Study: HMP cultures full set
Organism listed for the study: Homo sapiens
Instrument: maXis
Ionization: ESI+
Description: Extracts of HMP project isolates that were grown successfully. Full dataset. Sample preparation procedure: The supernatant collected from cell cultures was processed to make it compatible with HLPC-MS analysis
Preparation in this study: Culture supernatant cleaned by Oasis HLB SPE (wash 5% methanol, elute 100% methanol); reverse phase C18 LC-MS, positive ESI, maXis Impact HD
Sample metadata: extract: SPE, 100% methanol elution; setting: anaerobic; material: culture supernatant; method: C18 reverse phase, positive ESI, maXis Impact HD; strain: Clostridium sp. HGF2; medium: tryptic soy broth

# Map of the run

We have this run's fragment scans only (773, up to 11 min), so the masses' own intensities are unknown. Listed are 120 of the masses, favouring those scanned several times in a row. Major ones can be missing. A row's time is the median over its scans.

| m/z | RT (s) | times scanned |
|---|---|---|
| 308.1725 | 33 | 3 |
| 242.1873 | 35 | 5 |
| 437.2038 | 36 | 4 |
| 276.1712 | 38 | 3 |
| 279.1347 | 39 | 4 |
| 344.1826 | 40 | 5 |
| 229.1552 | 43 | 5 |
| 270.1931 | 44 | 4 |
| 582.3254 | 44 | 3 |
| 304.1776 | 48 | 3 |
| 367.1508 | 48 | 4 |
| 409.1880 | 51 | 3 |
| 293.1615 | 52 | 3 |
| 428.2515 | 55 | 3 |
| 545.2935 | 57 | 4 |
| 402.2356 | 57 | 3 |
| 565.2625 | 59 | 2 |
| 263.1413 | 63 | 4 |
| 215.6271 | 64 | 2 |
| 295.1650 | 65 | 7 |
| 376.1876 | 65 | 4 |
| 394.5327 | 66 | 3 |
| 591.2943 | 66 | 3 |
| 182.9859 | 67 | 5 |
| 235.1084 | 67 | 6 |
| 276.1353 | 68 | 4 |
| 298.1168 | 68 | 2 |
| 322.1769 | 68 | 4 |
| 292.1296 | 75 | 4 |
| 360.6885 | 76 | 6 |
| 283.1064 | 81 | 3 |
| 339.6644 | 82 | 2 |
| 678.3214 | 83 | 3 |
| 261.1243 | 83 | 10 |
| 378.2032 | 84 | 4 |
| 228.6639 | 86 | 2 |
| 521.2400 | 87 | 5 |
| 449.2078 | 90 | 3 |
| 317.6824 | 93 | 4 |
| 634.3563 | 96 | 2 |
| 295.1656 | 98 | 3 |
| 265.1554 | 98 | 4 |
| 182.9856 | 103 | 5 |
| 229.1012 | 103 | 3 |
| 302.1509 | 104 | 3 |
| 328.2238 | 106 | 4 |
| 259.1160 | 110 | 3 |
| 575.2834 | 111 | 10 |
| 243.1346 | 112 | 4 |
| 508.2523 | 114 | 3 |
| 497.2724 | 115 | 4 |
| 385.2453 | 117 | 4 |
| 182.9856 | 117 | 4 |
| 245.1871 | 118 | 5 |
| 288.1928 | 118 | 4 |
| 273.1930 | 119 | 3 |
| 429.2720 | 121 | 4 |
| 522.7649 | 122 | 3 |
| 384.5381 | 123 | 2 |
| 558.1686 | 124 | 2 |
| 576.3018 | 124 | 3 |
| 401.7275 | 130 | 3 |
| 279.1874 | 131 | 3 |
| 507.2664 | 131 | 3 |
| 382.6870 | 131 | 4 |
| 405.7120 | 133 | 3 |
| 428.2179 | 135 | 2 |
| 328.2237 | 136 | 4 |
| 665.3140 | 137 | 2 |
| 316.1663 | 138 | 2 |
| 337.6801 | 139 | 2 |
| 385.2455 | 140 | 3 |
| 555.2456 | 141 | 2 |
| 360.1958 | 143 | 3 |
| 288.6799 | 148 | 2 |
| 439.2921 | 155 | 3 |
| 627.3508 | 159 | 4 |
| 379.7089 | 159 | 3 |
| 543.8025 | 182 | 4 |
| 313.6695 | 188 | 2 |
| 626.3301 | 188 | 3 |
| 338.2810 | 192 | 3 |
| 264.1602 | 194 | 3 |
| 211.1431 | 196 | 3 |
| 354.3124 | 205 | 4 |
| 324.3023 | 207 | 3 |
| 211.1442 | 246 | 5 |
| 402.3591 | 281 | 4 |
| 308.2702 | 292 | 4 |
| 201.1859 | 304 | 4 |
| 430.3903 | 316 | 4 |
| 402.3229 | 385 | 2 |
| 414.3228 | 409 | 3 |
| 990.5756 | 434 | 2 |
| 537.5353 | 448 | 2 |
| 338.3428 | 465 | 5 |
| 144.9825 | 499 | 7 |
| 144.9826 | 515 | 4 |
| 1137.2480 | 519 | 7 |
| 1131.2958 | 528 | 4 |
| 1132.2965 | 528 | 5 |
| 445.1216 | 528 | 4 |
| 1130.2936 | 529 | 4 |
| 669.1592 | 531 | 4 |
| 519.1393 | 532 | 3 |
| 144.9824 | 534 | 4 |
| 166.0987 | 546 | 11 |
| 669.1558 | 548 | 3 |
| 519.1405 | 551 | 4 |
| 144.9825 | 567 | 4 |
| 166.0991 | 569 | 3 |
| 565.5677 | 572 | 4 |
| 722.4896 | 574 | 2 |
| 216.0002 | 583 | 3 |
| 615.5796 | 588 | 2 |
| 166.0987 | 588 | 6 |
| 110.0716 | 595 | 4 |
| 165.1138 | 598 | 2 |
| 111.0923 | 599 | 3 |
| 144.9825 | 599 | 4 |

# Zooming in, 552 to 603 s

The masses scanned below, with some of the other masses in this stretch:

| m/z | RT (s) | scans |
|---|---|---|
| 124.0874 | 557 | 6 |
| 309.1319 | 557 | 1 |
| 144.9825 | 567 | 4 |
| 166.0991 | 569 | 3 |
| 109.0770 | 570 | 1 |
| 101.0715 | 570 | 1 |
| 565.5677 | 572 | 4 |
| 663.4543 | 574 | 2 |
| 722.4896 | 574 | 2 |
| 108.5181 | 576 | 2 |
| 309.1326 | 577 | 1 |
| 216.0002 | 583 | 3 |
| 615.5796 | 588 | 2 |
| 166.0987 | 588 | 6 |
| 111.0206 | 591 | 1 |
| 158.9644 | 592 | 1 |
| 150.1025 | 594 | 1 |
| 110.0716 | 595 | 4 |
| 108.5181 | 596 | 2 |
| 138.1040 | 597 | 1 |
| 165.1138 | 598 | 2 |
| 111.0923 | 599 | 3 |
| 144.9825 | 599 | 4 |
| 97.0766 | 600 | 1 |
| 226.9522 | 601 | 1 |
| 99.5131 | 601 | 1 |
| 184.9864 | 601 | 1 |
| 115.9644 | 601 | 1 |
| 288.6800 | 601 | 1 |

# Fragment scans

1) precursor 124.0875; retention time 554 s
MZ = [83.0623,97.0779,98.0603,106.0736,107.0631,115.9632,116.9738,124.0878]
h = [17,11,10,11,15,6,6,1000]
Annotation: Ion formula probably C6H10N3+. A better scan would help confirm this.

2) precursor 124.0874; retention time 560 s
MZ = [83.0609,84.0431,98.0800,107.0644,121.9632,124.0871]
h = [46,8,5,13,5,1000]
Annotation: Ion formula C6H10N3+; adduct and structure open.
Peak assignments:
124.0871 = precursor
83.0609 = C4H7N2+ (loss of C2H3N)

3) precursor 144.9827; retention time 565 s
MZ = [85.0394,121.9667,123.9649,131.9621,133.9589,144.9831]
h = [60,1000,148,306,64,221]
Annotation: Likely inorganic or metal-containing ion.

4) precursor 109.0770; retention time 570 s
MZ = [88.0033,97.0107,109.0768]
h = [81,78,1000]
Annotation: Ion formula probably C6H9N2+.

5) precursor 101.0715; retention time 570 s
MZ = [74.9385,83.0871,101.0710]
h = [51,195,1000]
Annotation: Ion formula probably C4H9N2O+. A better scan would help confirm this.

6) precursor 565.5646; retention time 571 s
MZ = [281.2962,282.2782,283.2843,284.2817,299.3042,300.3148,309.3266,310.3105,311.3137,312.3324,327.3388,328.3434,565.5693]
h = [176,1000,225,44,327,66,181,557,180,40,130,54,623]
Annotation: Likely N-[2-(hexadecanoylamino)ethyl]octadecanamide, CCCCCCCCCCCCCCCCCC(=O)NCCNC(=O)CCCCCCCCCCCCCCC or a close isomer (C36H72N2O2, [M+H]+).
Peak assignments:
565.5693 = precursor
310.3105 = C20H40NO+
309.3266 = C20H41N2+
299.3042 = C18H39N2O+
282.2782 = C18H36NO+
281.2962 = C18H37N2+

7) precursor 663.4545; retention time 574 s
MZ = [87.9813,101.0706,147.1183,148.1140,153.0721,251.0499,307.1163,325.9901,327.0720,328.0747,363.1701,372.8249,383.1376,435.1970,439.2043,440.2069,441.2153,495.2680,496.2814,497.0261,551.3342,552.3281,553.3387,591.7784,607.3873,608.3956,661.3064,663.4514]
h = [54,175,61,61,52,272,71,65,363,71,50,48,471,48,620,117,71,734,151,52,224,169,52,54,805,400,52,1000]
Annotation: Formula C42H63O4P, ion [M+H]+. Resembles Tris(2,4-di-tert-butylphenyl)phosphate (c1c(C(C)(C)C)ccc(OP(=O)(Oc2ccc(C(C)(C)C)cc2C(C)(C)C)Oc2ccc(C(C)(C)C)cc2C(C)(C)C)c1C(C)(C)C) but not peak for peak; possibly an isomer. Class: Organic acids and derivatives / Organic phosphoric acids and derivatives.
Peak assignments:
663.4514 = precursor
608.3956 = C38H57O4P+•
607.3873 = C38H56O4P+ (loss of C4H8)
495.2680 = C30H40O4P+ (loss of C12H24)
441.2153 = C26H34O4P+
439.2043 = C26H32O4P+
383.1376 = C22H24O4P+

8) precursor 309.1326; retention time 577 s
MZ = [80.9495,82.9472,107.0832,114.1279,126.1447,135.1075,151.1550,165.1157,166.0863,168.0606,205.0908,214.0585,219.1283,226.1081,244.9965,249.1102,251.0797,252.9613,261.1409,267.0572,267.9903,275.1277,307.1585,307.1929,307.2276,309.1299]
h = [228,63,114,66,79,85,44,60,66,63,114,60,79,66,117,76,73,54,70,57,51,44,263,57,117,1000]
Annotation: Neutral losses: C2H4O2 to 249.1102. Small ions: 114.1279 C7H16N+.

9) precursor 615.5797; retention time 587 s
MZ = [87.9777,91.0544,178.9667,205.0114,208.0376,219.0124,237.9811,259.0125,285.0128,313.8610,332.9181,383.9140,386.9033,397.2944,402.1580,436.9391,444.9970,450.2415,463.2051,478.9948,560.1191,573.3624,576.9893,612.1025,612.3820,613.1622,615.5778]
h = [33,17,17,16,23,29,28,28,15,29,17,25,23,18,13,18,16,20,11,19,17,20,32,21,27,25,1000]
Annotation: Ion formula C38H76N2NaO2+; adduct and structure open. This ion alone may not settle the call.

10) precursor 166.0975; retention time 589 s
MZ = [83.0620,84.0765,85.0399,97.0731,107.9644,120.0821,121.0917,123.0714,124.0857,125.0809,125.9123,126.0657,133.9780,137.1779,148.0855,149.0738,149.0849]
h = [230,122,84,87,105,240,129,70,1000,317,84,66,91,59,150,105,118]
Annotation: Neutral losses: H2O to 148.0855, C2H2O to 124.0857. Small ions: 85.0399 C3H5N2O+.

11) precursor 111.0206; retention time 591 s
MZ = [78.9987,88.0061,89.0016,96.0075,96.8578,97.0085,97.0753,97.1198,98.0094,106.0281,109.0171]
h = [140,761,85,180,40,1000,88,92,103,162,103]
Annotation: Not annotated.

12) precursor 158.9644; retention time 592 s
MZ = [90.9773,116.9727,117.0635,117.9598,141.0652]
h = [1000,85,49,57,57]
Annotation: Likely salt cluster ion. A better scan would help confirm this.

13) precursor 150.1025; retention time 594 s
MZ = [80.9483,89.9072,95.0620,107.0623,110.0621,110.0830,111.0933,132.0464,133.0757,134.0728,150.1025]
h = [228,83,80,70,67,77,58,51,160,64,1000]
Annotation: C8H12N3+; most likely C8H11N3 as [M+H]+. No structure assigned.

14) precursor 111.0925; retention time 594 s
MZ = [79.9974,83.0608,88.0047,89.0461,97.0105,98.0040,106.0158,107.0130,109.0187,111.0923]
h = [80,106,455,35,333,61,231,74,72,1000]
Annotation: Ion formula probably C6H11N2+. A better scan would help confirm this.

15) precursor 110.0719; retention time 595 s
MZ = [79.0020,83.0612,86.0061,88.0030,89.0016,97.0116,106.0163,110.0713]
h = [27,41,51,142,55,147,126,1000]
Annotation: Ion formula probably C5H8N3+. A better scan would help confirm this.

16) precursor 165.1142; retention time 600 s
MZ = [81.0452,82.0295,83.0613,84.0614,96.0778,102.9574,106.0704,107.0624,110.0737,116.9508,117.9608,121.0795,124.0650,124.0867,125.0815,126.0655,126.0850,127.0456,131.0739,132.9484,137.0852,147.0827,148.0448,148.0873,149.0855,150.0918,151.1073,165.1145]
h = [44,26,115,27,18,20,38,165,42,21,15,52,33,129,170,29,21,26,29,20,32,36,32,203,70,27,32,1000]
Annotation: Possibly a dimer of the ion at 83.0613. Neutral losses: NH3 to 148.0873. Small ions: 83.0613 C4H7N2+, 81.0452 C4H5N2+.

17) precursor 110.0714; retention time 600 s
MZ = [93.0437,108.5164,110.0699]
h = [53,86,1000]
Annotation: Ion formula C5H8N3+; adduct and structure open. A better scan would help confirm this.

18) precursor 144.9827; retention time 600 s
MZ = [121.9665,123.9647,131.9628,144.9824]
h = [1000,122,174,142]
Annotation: Likely inorganic or metal-containing ion.

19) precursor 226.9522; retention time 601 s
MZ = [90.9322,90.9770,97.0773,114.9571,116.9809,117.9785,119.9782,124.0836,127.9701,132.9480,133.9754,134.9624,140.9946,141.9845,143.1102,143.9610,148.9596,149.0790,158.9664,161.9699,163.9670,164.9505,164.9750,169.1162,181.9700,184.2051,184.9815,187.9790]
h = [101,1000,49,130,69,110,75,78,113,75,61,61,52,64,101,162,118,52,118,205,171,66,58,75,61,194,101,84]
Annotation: Likely salt cluster ion. A better scan would help confirm this.

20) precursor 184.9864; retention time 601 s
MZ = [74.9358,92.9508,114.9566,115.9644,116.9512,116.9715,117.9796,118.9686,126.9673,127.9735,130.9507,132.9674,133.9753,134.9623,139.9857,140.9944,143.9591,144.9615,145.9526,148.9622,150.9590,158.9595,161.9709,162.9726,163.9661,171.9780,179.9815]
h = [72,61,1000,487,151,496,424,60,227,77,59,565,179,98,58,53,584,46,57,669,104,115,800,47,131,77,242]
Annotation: Likely inorganic or metal-containing ion.

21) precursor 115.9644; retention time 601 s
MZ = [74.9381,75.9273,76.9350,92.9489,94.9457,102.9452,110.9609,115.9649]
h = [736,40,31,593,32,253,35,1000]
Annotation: Likely inorganic or metal-containing ion.

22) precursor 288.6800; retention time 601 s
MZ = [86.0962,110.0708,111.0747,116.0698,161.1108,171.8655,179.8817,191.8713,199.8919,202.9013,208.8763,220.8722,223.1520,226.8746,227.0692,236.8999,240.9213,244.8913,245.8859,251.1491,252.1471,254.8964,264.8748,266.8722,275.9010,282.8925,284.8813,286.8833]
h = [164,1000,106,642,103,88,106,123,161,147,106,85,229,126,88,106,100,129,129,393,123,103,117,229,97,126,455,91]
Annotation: Small ions: 86.0962 C5H12N+.

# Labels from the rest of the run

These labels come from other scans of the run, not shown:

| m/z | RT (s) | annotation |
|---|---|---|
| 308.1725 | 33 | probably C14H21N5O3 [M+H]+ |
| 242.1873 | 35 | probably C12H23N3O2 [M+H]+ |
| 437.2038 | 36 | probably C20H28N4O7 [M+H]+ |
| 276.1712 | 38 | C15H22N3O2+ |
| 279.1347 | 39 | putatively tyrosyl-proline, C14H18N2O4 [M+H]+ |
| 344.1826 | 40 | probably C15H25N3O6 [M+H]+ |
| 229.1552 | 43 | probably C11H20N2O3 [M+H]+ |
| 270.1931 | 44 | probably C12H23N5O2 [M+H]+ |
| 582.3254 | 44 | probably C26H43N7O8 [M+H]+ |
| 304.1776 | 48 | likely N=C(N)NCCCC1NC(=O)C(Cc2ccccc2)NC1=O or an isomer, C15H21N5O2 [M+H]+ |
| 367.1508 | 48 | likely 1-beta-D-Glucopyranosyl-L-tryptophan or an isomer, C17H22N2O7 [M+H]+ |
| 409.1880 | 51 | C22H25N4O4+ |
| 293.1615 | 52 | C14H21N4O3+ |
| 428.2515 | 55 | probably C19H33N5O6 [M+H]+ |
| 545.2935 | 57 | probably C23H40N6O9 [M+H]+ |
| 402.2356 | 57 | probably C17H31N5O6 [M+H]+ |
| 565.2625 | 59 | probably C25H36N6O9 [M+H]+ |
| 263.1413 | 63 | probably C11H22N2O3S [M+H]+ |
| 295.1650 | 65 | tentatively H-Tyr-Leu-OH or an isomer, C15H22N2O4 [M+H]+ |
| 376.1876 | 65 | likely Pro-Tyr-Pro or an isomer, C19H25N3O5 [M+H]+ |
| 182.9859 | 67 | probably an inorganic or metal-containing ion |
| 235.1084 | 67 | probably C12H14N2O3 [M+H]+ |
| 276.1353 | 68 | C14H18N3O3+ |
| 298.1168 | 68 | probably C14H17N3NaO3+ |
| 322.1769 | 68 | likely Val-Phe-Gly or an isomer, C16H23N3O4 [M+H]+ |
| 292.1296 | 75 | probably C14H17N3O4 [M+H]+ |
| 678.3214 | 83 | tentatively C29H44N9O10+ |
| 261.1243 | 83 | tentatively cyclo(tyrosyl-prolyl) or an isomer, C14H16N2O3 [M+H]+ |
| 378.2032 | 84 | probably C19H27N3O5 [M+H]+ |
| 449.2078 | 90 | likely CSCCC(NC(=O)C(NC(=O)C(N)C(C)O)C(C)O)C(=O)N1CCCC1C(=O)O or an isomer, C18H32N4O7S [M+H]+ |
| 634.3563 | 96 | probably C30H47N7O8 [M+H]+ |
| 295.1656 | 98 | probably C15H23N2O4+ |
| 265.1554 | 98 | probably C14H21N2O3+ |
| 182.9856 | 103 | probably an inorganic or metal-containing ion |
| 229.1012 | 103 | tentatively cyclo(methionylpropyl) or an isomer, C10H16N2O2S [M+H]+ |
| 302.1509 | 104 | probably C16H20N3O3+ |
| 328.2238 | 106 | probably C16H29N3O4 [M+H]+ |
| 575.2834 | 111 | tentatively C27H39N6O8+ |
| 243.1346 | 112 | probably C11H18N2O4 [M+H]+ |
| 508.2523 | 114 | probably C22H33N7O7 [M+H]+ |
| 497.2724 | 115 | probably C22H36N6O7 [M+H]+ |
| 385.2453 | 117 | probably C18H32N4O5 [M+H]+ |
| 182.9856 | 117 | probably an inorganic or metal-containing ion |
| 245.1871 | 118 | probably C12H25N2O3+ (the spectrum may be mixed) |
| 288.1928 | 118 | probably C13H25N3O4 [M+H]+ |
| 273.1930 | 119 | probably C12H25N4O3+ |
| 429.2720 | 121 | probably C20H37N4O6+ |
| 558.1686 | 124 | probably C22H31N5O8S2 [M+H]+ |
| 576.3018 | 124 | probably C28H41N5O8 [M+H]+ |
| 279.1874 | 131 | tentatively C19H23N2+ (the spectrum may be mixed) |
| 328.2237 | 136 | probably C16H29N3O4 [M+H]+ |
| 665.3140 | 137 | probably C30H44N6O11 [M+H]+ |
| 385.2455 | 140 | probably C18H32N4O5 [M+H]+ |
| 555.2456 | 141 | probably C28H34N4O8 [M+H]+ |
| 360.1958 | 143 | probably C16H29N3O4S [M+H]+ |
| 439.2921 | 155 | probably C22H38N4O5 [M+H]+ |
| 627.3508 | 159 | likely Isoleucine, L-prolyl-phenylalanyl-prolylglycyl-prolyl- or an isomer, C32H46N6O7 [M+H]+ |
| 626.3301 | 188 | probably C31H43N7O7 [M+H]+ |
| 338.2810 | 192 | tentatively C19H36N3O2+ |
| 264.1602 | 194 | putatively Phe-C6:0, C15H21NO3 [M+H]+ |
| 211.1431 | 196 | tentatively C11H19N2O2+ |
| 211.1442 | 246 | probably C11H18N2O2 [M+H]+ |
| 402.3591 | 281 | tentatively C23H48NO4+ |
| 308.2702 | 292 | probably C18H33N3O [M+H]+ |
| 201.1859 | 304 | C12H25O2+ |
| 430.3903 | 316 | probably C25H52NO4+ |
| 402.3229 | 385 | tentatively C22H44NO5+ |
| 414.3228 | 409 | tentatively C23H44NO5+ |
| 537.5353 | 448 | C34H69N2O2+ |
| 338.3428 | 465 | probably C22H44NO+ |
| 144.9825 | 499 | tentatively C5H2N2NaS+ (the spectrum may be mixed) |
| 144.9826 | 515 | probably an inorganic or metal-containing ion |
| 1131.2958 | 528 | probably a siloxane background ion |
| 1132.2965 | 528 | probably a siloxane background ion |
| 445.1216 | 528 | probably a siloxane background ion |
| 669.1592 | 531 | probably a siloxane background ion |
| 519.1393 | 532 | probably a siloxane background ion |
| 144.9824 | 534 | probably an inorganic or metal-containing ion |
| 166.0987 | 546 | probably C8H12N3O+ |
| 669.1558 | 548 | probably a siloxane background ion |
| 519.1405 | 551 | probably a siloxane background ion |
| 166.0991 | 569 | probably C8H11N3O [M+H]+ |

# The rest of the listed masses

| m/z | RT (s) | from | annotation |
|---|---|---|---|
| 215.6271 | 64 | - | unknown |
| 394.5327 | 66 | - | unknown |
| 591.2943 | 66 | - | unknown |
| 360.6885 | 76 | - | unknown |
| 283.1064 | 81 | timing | probably [M+Na]+ of the molecule that gives 261.1243 (tentatively cyclo(tyrosyl-prolyl) or an isomer) |
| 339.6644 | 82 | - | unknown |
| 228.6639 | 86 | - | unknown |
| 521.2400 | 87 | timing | probably [2M+H]+ of the molecule that gives 261.1243 (tentatively cyclo(tyrosyl-prolyl) or an isomer) |
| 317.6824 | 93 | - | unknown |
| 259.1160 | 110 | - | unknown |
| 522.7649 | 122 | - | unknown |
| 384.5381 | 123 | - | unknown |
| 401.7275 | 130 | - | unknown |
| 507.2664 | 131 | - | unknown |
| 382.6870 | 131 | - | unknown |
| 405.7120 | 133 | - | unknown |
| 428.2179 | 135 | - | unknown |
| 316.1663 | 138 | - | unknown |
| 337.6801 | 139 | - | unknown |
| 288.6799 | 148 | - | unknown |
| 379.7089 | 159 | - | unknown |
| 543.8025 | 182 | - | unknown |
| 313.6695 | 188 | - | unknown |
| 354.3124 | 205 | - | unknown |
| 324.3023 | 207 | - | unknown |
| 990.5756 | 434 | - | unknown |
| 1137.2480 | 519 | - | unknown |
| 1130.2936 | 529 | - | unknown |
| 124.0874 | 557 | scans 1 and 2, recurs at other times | tentatively C6H10N3+ (perhaps background, or a peak's tail) |
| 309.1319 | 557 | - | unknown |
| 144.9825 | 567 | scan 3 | probably an inorganic or metal-containing ion |
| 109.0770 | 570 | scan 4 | tentatively C6H9N2+ |
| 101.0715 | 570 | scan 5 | tentatively C4H9N2O+ |
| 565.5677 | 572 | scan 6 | likely N-[2-(hexadecanoylamino)ethyl]octadecanamide or an isomer, C36H72N2O2 [M+H]+, usually a lab contaminant |
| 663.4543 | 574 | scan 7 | tentatively Tris(2,4-di-tert-butylphenyl)phosphate or an isomer, C42H63O4P [M+H]+, usually a lab contaminant |
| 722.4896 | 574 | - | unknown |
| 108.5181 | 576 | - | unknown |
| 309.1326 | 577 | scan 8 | unknown |
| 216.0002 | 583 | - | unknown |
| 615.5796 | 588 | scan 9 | probably C38H76N2NaO2+ |
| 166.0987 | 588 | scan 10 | unknown |
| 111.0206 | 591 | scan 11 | unknown |
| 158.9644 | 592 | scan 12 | probably a salt cluster ion |
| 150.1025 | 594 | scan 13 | probably C8H11N3 [M+H]+ |
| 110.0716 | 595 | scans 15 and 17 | tentatively C5H8N3+ |
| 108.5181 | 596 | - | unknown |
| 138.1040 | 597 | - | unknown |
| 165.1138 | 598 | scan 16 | unknown |
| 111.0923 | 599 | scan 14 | tentatively C6H11N2+ |
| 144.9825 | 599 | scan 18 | probably an inorganic or metal-containing ion |
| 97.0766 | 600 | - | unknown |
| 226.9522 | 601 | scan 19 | probably a salt cluster ion |
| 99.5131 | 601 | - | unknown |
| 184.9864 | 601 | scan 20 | probably an inorganic or metal-containing ion |
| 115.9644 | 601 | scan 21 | probably an inorganic or metal-containing ion |
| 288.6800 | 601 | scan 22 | unknown |

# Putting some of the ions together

- At 83 s, 3 masses probably come from one molecule, tentatively cyclo(tyrosyl-prolyl) or an isomer (C14H16N2O3): 261.1243 [M+H]+, 283.1064 [M+Na]+ and 521.2400 [2M+H]+.